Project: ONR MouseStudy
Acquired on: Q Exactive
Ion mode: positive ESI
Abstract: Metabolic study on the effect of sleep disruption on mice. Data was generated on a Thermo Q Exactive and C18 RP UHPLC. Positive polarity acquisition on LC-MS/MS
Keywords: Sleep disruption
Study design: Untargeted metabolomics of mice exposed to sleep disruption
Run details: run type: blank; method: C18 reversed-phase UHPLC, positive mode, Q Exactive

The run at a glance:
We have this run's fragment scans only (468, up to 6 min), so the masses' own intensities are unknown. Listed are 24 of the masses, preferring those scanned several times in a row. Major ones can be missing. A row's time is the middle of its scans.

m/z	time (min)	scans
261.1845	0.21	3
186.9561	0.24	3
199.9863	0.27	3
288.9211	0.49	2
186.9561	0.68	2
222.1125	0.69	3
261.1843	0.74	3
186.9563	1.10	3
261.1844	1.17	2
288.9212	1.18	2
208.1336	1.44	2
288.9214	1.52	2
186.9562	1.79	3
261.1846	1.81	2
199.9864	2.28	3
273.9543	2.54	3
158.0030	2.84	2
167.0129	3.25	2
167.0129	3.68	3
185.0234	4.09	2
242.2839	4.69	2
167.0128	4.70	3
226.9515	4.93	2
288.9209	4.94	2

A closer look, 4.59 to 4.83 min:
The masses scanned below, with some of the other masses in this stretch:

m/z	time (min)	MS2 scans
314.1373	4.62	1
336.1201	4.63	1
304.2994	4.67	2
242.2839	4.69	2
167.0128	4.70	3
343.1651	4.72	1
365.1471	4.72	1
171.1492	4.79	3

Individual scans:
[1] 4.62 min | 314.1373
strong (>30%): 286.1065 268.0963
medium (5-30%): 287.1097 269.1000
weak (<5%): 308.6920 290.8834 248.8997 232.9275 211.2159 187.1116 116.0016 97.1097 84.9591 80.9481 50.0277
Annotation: Likely Coumarin 314, CCOC(=O)c1cc2cc3c4c(c2oc1=O)CCCN4CCC3 (C18H19NO4, [M+H]+). Estimated probability 0.81. Class: Coumarins and derivatives. This scan alone may not settle the call.
Assigned peaks:
- 286.1065 C16H16NO4+ (loss of C2H4)
- 268.0963 C16H14NO3+ (loss of C2H6O)
Possible structures for C18H19NO4 [M+H]+ (probability):
- 0.81 Coumarin 314, CCOC(=O)c1cc2cc3c4c(c2oc1=O)CCCN4CCC3
- 0.19 not listed

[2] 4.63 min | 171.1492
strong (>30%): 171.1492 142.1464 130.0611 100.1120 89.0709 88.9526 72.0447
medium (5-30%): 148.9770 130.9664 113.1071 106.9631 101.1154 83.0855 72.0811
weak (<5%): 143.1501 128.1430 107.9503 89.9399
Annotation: Ion C9H19N2O+, likely [M+H]+ of C9H18N2O; structure open. Estimated probability 0.81.
Assigned peaks:
- 171.1492 precursor
- 113.1071 C6H13N2+ (loss of C3H6O)
- 100.1120 C6H14N+ (loss of C3H5NO)
- 89.0709 C3H9N2O+ (loss of C6H10)
- 83.0855 C6H11+ (loss of C3H8N2O)
- 72.0811 C4H10N+ (loss of C5H9NO)
- 72.0447 C3H6NO+ (loss of C6H13N)
Possible structures for C9H18N2O [M+H]+ (probability):
- 0.25 2-amino-N-cyclohexylpropanamide, CC(N)C(=O)NC1CCCCC1
- 0.12 1-Cyclohexyl-3-ethylurea, CCNC(=O)NC1CCCCC1
- 0.63 not listed

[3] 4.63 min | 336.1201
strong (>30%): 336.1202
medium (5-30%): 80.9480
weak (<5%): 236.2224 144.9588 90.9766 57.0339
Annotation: Appears at about the same time as scan 1, and together they fit one molecule, C18H19NO4, as [M+H]+ there and [M+Na]+ here. So this ion is probably C18H19NNaO4+.

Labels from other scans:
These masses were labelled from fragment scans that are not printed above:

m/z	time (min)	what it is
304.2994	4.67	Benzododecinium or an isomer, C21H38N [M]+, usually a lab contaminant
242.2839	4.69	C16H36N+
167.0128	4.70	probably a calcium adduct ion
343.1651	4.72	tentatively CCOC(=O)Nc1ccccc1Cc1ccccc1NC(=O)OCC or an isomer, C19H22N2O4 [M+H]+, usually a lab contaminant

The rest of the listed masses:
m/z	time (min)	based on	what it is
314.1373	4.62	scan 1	likely Coumarin 314, C18H19NO4 [M+H]+, usually a lab contaminant
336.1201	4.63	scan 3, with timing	probably [M+Na]+ of the molecule that gives 314.1373 (likely Coumarin 314), usually a lab contaminant
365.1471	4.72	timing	probably [M+Na]+ of the molecule that gives 343.1651 (tentatively CCOC(=O)Nc1ccccc1Cc1ccccc1NC(=O)OCC or an isomer), usually a lab contaminant
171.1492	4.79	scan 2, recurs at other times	probably C9H18N2O [M+H]+ (perhaps background, or a peak's tail)

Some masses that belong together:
- At 4.62 min, 2 masses probably come from one molecule, likely Coumarin 314 (C18H19NO4), usually a lab contaminant: 314.1373 [M+H]+ and 336.1201 [M+Na]+.
- At 4.72 min, 2 masses probably come from one molecule, tentatively CCOC(=O)Nc1ccccc1Cc1ccccc1NC(=O)OCC or an isomer (C19H22N2O4), usually a lab contaminant: 343.1651 [M+H]+ and 365.1471 [M+Na]+.